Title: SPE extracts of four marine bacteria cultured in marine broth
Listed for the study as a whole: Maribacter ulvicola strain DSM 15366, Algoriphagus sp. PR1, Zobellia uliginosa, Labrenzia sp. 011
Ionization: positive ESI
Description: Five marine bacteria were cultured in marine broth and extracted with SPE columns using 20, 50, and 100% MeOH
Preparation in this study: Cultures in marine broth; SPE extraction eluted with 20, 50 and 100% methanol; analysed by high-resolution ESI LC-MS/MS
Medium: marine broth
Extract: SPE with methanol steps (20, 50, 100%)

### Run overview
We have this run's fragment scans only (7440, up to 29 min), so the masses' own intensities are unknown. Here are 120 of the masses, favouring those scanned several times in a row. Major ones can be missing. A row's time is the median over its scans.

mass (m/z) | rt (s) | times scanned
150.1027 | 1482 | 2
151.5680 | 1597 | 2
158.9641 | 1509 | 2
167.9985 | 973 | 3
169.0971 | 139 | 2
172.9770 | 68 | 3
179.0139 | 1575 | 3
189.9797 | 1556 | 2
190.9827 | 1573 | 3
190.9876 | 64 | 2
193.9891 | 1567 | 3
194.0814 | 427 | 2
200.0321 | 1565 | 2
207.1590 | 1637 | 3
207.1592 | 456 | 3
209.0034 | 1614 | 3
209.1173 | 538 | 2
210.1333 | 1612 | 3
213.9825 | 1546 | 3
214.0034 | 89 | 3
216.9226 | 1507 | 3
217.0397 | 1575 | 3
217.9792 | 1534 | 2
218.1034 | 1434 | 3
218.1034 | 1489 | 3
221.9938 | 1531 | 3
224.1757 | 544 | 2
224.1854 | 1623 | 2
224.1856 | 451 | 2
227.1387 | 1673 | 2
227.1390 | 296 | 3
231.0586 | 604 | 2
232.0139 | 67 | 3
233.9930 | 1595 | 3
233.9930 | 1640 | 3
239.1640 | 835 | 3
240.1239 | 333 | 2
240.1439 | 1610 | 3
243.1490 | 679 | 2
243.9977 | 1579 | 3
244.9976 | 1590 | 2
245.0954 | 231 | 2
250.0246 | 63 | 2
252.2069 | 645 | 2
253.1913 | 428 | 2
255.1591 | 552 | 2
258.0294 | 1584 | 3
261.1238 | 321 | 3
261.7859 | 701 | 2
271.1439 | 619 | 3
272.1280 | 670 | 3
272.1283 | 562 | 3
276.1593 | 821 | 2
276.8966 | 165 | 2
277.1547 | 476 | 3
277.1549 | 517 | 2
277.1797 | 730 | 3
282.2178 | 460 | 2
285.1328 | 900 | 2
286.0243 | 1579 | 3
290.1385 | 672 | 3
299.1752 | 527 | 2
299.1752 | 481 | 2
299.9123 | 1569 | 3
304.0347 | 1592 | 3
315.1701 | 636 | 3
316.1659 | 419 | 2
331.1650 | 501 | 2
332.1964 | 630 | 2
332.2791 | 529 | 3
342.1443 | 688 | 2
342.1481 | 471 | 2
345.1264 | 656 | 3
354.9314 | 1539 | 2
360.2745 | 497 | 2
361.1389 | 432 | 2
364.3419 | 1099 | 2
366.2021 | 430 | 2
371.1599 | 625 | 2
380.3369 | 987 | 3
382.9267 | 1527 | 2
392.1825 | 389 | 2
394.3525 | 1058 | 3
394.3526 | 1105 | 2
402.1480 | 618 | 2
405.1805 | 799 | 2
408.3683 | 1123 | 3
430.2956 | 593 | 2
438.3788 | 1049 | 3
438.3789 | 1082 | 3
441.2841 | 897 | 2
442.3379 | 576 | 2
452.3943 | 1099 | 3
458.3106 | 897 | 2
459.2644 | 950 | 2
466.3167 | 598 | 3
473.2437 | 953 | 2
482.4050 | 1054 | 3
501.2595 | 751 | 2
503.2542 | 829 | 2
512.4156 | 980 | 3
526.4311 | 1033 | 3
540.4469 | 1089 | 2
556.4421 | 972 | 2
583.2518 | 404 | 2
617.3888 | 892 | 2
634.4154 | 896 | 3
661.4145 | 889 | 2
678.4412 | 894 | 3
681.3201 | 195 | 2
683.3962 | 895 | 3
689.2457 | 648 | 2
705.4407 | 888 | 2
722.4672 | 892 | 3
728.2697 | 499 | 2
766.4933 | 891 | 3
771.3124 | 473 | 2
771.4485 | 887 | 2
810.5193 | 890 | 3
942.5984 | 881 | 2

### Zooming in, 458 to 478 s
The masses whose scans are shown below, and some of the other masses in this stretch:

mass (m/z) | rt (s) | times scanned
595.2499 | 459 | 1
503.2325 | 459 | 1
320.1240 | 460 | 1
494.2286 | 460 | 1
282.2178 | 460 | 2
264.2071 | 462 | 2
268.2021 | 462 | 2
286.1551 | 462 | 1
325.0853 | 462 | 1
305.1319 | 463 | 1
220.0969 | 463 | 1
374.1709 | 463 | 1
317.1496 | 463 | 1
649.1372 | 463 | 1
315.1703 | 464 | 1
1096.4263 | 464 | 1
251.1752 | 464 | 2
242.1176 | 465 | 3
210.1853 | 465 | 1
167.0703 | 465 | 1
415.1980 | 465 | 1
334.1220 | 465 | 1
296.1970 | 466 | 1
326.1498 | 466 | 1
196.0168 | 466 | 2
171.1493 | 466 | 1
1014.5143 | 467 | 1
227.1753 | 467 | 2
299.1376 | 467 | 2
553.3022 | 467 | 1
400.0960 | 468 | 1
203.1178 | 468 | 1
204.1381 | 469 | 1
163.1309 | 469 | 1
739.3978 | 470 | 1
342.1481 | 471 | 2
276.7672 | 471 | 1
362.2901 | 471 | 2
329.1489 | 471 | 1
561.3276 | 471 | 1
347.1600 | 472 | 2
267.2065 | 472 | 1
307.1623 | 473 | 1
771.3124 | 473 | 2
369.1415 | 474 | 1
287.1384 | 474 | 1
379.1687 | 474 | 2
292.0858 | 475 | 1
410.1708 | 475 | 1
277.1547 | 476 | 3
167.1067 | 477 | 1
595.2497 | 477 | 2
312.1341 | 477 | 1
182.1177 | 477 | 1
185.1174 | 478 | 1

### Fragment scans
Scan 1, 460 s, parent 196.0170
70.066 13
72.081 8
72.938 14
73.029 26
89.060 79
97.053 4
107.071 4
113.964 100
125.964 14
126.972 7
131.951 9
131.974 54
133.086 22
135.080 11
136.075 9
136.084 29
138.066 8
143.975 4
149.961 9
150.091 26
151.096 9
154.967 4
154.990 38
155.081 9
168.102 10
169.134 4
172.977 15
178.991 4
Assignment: Probably not a sample metabolite as such: iron adduct ion, FeC6H10N3O+. Estimated probability 0.94.

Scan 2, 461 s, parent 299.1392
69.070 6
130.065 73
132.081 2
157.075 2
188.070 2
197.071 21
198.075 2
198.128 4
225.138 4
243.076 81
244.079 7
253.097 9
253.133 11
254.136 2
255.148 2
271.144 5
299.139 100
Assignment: Composition C17H19N2O3+; not identified further. Estimated probability 0.91.
Annotated peaks:
- 69.070 C5H9+
- 130.065 C9H8N+ (loss of C8H11NO3)
- 197.071 C12H9N2O+ (loss of C5H10O2)
- 198.128 C14H16N+ (loss of C3H3NO3)
- 225.138 C15H17N2+ (loss of C2H2O3)
- 243.076 C13H11N2O3+ (loss of C4H8)
- 253.097 C15H13N2O2+ (loss of C2H6O)
- 253.133 C16H17N2O+ (loss of CH2O2)
- 271.144 C16H19N2O2+ (loss of CO)
- 299.139 precursor

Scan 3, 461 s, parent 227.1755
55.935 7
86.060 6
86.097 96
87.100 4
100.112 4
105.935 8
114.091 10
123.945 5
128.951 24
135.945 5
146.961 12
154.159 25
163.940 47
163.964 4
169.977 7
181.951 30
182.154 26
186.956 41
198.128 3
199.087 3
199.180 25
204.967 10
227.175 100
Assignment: Likely formula C12H22N2O2 ([M+H]+, ion C12H23N2O2+). Estimated probability 0.92. Class: Carboxylic acids and derivatives.
Candidates for C12H22N2O2 [M+H]+, with the chance of each:
- Cyclo(L-leucyl-leucyl), CC(C)CC1NC(=O)C(CC(C)C)NC1=O, p=14%
- cyclo(L-isoleucyl-isoleucyl), CCC(C)C1NC(=O)C(C(C)CC)NC1=O, p=5%
- Cyclo-(Leu-Ile), CCC(C)C1N=C(O)C(CC(C)C)N=C1O, p=4%
- something else, p=77%
Annotated peaks:
- 86.060 C4H8NO+ (loss of C8H15NO)
- 86.097 C5H12N+ (loss of C7H11NO2)
- 114.091 C6H12NO+ (loss of C6H11NO)
- 154.159 C10H20N+ (loss of C2H3NO2)
- 182.154 C11H20NO+ (loss of CH3NO)
- 199.180 C11H23N2O+ (loss of CO)
- 227.175 precursor

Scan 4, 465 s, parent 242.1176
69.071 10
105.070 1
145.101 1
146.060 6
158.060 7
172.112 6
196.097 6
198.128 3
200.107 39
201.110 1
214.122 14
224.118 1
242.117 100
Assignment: Composition C15H16NO2+; not identified further. Estimated probability 0.99.
Annotated peaks:
- 69.071 C5H9+ (loss of C10H7NO2)
- 146.060 C9H8NO+ (loss of C6H8O)
- 158.060 C10H8NO+ (loss of C5H8O)
- 172.112 C12H14N+ (loss of C3H2O2)
- 198.128 C14H16N+ (loss of CO2)
- 200.107 C13H14NO+ (loss of C2H2O)
- 214.122 C14H16NO+ (loss of CO)
- 242.117 precursor

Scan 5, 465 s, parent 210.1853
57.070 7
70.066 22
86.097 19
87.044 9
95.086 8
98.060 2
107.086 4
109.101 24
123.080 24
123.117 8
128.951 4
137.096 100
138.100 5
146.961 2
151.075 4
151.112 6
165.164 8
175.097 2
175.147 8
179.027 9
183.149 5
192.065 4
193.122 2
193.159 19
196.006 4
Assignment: Composition C13H24NO+; not identified further. Estimated probability 1.00.
Annotated peaks:
- 57.070 C4H9+ (loss of C9H15NO)
- 95.086 C7H11+ (loss of C6H13NO)
- 109.101 C8H13+ (loss of C5H11NO)
- 123.080 C8H11O+ (loss of C5H13N)
- 123.117 C9H15+ (loss of C4H9NO)
- 137.096 C9H13O+ (loss of C4H11N)
- 151.112 C10H15O+ (loss of C3H9N)
- 165.164 C12H21+ (loss of CH3NO)
- 175.147 C13H19+ (loss of H2O + NH3)
- 193.159 C13H21O+ (loss of NH3)

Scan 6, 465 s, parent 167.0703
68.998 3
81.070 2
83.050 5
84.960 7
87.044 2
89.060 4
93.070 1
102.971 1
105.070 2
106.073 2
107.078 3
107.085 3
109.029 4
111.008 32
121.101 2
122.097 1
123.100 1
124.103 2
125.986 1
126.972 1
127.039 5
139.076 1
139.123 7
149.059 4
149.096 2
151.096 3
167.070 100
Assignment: Composition C9H11O3+; not identified further. Estimated probability 0.99.
Annotated peaks:
- 68.998 C3HO2+ (loss of C6H10O)
- 81.070 C6H9+ (loss of C3H2O3)
- 83.050 C5H7O+ (loss of C4H4O2)
- 87.044 C4H7O2+ (loss of C5H4O)
- 105.070 C8H9+ (loss of CH2O3)
- 109.029 C6H5O2+ (loss of C3H6O)
- 111.008 C5H3O3+ (loss of C4H8)
- 127.039 C6H7O3+ (loss of C3H4)
- 149.059 C9H9O2+ (loss of H2O)
- 167.070 precursor

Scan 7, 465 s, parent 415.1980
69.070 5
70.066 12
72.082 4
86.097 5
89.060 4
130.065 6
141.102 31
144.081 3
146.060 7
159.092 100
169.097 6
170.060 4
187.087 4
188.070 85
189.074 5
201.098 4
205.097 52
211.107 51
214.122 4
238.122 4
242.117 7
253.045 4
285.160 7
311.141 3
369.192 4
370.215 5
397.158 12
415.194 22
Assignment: Likely formula C21H26N4O5 ([M+H]+, ion C21H27N4O5+). Estimated probability 0.86.
Candidates for C21H26N4O5 [M+H]+, with the chance of each:
- CC(C)CC1NC(=O)C(CC(=O)NC(Cc2c[nH]c3ccccc23)C(=O)O)NC1=O (in silico), p=13%
- something else, p=87%
Annotated peaks:
- 69.070 C5H9+
- 70.066 C4H8N+
- 86.097 C5H12N+
- 130.065 C9H8N+
- 141.102 C7H13N2O+
- 146.060 C9H8NO+
- 159.092 C10H11N2+
- 169.097 C8H13N2O2+
- 188.070 C11H10NO2+
- 201.098 C7H13N4O3+
- 205.097 C11H13N2O2+
- 211.107 C10H15N2O3+
- 242.117 C15H16NO2+ (loss of C6H11N3O3)
- 285.160 C17H21N2O2+ (loss of C4H6N2O3)
- 369.192 C20H25N4O3+ (loss of CH2O2)
- 415.194 precursor

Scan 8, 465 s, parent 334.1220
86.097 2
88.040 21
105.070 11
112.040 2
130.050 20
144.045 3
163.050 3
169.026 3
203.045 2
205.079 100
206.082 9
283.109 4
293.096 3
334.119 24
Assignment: Neutral losses: C5H7NO3 to 205.079. Formula candidates: C16H20N3O3S+ 0.82. The first would be C16H19N3O3S as [M+H]+. If C16H20N3O3S+: fragments: 205.079 C11H13N2S+, 130.050 C5H8NO3+, 105.070 C8H9+, 88.040 C3H6NO2+. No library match.

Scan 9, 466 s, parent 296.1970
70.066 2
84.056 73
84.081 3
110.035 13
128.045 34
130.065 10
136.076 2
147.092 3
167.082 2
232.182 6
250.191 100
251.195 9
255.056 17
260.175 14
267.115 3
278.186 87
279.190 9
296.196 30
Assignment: Likely formula C15H25N3O3 ([M+H]+, ion C15H26N3O3+). Estimated probability 0.97.
Annotated peaks:
- 84.056 C3H6N3+
- 110.035 C4H4N3O+ (loss of C11H22O2)
- 128.045 C4H6N3O2+ (loss of C11H20O)
- 130.065 C9H8N+
- 232.182 C14H22N3+ (loss of CH2O2 + H2O)
- 250.191 C14H24N3O+ (loss of CH2O2)
- 260.175 C15H22N3O+ (loss of 2 H2O)
- 278.186 C15H24N3O2+ (loss of H2O)
- 296.196 precursor

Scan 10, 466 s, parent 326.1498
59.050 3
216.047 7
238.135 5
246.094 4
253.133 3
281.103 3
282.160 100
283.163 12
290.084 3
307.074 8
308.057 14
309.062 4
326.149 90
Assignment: Likely formula C18H19N3O3 ([M+H]+, ion C18H20N3O3+). Estimated probability 0.81.
Candidates for C18H19N3O3 [M+H]+, with the chance of each:
- CCc1nc(N2CCCCC2C(=O)O)c2oc3ccccc3c2n1, p=26%
- something else, p=74%
Annotated peaks:
- 238.135 C15H16N3+ (loss of C3H4O3)
- 282.160 C17H20N3O+ (loss of CO2)
- 326.149 precursor

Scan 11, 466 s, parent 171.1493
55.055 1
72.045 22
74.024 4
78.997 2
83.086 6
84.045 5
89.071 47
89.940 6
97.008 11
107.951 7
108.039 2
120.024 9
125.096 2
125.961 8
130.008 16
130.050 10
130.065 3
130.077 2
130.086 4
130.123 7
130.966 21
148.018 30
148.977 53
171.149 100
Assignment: Tentative composition C9H19N2O+.

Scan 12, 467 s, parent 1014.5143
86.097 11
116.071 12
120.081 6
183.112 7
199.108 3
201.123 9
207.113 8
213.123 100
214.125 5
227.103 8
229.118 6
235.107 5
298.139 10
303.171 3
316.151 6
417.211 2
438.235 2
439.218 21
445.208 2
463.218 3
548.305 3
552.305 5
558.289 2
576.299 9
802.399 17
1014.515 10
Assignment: Low-mass fragments fit 120.081 C8H10N+, 116.071 C5H10NO2+, 86.097 C5H12N+. No formula scored well. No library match.

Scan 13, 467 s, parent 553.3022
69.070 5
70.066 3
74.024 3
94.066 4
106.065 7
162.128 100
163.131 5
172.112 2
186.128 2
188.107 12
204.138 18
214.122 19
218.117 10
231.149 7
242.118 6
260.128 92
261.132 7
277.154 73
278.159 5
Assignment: Possibly a dimer of the ion at 277.154. Low-mass fragments fit 162.128 C11H16N+, 106.065 C7H8N+. No formula scored well. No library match.

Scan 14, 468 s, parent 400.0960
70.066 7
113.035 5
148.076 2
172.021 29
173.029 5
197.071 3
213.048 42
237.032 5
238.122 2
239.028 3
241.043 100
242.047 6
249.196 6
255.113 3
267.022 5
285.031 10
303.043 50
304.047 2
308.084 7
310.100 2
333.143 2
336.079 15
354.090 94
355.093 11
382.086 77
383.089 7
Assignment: Likely formula C19H17N3O5S ([M+H]+, ion C19H18N3O5S+). Estimated probability 0.99. Class: Carboxylic acids and derivatives.
Annotated peaks:
- 70.066 C4H8N+
- 113.035 C4H5N2O2+
- 172.021 C10H6NS+
- 213.048 C12H9N2S+ (loss of C7H9NO5)
- 237.032 C10H9N2O3S+ (loss of C9H9NO2)
- 241.043 C13H9N2OS+ (loss of C6H9NO4)
- 285.031 C14H9N2O3S+ (loss of C5H9NO2)
- 303.043 C14H11N2O4S+ (loss of C5H7NO)
- 308.084 C17H14N3OS+ (loss of C2H4O4)
- 336.079 C18H14N3O2S+ (loss of CH2O2 + H2O)
- 354.090 C18H16N3O3S+ (loss of CH2O2)
- 382.086 C19H16N3O4S+ (loss of H2O)

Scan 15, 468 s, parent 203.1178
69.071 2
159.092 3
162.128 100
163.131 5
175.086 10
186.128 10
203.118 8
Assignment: Neutral losses: C2H4 to 175.086. No formula scored well. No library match.

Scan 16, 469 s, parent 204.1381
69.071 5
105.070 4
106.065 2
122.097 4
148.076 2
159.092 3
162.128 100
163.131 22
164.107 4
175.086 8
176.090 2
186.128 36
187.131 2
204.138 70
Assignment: Composition C13H18NO+; not identified further. Estimated probability 0.99.
Annotated peaks:
- 69.071 C5H9+ (loss of C8H9NO)
- 105.070 C8H9+ (loss of C5H9NO)
- 122.097 C8H12N+ (loss of C5H6O)
- 162.128 C11H16N+ (loss of C2H2O)
- 164.107 C10H14NO+ (loss of C3H4)
- 186.128 C13H16N+ (loss of H2O)
- 204.138 precursor

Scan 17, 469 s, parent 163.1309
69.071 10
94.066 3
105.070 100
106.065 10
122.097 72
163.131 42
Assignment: No formula scored well. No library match.

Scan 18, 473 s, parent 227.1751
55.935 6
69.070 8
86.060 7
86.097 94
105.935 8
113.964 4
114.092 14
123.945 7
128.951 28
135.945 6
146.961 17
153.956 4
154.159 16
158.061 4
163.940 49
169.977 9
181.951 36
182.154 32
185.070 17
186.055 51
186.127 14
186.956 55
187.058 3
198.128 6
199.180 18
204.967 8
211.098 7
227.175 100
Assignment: Likely formula C12H22N2O2 ([M+H]+, ion C12H23N2O2+).

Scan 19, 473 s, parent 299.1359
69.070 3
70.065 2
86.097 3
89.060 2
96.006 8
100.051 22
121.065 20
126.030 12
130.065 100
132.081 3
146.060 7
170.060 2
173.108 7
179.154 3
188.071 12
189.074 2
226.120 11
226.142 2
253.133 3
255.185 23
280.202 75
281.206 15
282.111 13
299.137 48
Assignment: Likely formula C15H20N2O3 ([M+Na]+, ion C15H20N2NaO3+). This ion alone may not settle the call. Estimated probability 0.87.
Annotated peaks:
- 96.006 C2H3NNaO2+
- 121.065 C8H9O+ (loss of C7H11N2NaO2)
- 130.065 C9H8N+ (loss of C6H12NNaO3)
- 146.060 C9H8NO+ (loss of C6H12NNaO2)
- 173.108 C11H13N2+ (loss of C4H7NaO3)
- 188.071 C11H10NO2+ (loss of C4H10NNaO)
- 226.120 C13H17NNaO+ (loss of C2H3NO2)
- 282.111 C15H17NNaO3+ (loss of NH3)
- 299.137 precursor

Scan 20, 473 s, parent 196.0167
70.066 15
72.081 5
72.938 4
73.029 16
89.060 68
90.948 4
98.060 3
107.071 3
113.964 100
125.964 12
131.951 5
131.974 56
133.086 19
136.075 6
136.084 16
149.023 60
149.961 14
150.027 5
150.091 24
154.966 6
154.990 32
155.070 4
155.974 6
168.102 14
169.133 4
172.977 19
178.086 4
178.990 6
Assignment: Probably not a sample metabolite as such: iron adduct ion, FeC6H10N3O+. Estimated probability 0.94.

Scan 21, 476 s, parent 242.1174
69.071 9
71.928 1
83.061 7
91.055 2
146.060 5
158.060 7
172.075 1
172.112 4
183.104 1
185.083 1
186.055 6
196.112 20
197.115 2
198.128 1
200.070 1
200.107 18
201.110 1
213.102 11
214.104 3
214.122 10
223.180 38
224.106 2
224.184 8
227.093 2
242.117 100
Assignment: Composition C15H16NO2+; not identified further. Estimated probability 0.99.
Candidates for C15H15NO2 [M+H]+, with the chance of each:
- O=C(O)c1c2c(nc3ccccc13)CCCCC2, p=7%
- 3,3-dimethyl-4,10-dihydro-2H-acridine-1,9-dione, CC1(C)CC(=O)c2c([nH]c3ccccc3c2=O)C1, p=5%
- something else, p=88%
Annotated peaks:
- 69.071 C5H9+ (loss of C10H7NO2)
- 91.055 C7H7+ (loss of C8H9NO2)
- 146.060 C9H8NO+ (loss of C6H8O)
- 158.060 C10H8NO+ (loss of C5H8O)
- 172.112 C12H14N+ (loss of C3H2O2)
- 186.055 C11H8NO2+ (loss of C4H8)
- 196.112 C14H14N+ (loss of CH2O2)
- 200.107 C13H14NO+ (loss of C2H2O)
- 214.122 C14H16NO+ (loss of CO)
- 224.106 C15H14NO+ (loss of H2O)
- 242.117 precursor

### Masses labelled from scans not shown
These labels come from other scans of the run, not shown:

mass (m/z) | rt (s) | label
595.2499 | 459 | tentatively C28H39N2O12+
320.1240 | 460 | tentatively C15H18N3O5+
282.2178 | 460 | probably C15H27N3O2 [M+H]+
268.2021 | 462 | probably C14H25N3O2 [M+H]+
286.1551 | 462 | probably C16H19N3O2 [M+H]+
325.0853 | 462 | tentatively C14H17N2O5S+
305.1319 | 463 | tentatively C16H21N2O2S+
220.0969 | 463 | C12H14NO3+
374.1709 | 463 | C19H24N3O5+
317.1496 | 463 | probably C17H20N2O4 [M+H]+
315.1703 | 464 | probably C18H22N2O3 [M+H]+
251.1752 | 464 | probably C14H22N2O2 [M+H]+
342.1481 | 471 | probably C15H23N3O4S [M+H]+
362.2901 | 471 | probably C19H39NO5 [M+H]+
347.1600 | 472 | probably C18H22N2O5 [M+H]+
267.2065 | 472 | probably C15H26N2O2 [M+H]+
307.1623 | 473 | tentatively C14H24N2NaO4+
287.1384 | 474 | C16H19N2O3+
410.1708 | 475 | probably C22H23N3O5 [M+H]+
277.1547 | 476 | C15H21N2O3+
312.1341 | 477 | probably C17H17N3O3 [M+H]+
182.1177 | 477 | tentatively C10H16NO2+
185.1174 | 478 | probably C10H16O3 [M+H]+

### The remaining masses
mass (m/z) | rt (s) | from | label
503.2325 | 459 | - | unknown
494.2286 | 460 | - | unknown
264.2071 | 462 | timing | probably [M+H-H2O]+ of the molecule that gives 282.2178 (C15H27N3O2)
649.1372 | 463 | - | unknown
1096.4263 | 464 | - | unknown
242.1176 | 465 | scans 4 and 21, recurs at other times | C15H16NO2+ (perhaps background, or a peak's tail)
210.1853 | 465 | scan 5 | C13H24NO+
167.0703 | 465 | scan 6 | C9H11O3+
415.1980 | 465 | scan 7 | probably C21H26N4O5 [M+H]+
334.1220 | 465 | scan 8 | unknown
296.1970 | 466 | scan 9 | probably C15H25N3O3 [M+H]+
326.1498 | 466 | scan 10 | probably C18H19N3O3 [M+H]+
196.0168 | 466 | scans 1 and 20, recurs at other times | probably an iron adduct ion (perhaps background, or a peak's tail)
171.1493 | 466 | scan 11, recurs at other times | tentatively C9H19N2O+ (perhaps background, or a peak's tail)
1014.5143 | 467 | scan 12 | unknown
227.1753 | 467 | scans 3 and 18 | probably C12H22N2O2 [M+H]+
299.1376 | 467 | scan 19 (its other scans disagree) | probably C15H20N2O3 [M+Na]+
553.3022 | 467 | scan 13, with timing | probably [2M+H]+ of the molecule that gives 299.1376 (C15H20N2O3)
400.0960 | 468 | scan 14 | probably C19H17N3O5S [M+H]+
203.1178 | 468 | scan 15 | unknown
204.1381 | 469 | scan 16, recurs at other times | C13H18NO+ (perhaps background, or a peak's tail)
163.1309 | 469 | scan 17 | unknown
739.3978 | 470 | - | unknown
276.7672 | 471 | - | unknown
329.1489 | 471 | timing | probably [M+H-H2O]+ of the molecule that gives 347.1600 (C18H22N2O5)
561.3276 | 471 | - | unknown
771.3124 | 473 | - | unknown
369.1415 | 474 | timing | probably [M+Na]+ of the molecule that gives 347.1600 (C18H22N2O5)
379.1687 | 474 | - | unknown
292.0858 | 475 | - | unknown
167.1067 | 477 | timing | probably [M+H-H2O]+ of the molecule that gives 185.1174 (C10H16O3)
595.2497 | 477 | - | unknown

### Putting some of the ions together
- At 460 s, 2 masses probably come from one molecule, C15H27N3O2: 282.2178 [M+H]+ and 264.2071 [M+H-H2O]+.
- At 467 s, 2 masses probably come from one molecule, C15H20N2O3: 299.1376 [M+Na]+ and 553.3022 [2M+H]+.
- At 472 s, 3 masses probably come from one molecule, C18H22N2O5: 347.1600 [M+H]+, 369.1415 [M+Na]+ and 329.1489 [M+H-H2O]+.
- At 478 s, 2 masses probably come from one molecule, C10H16O3: 185.1174 [M+H]+ and 167.1067 [M+H-H2O]+.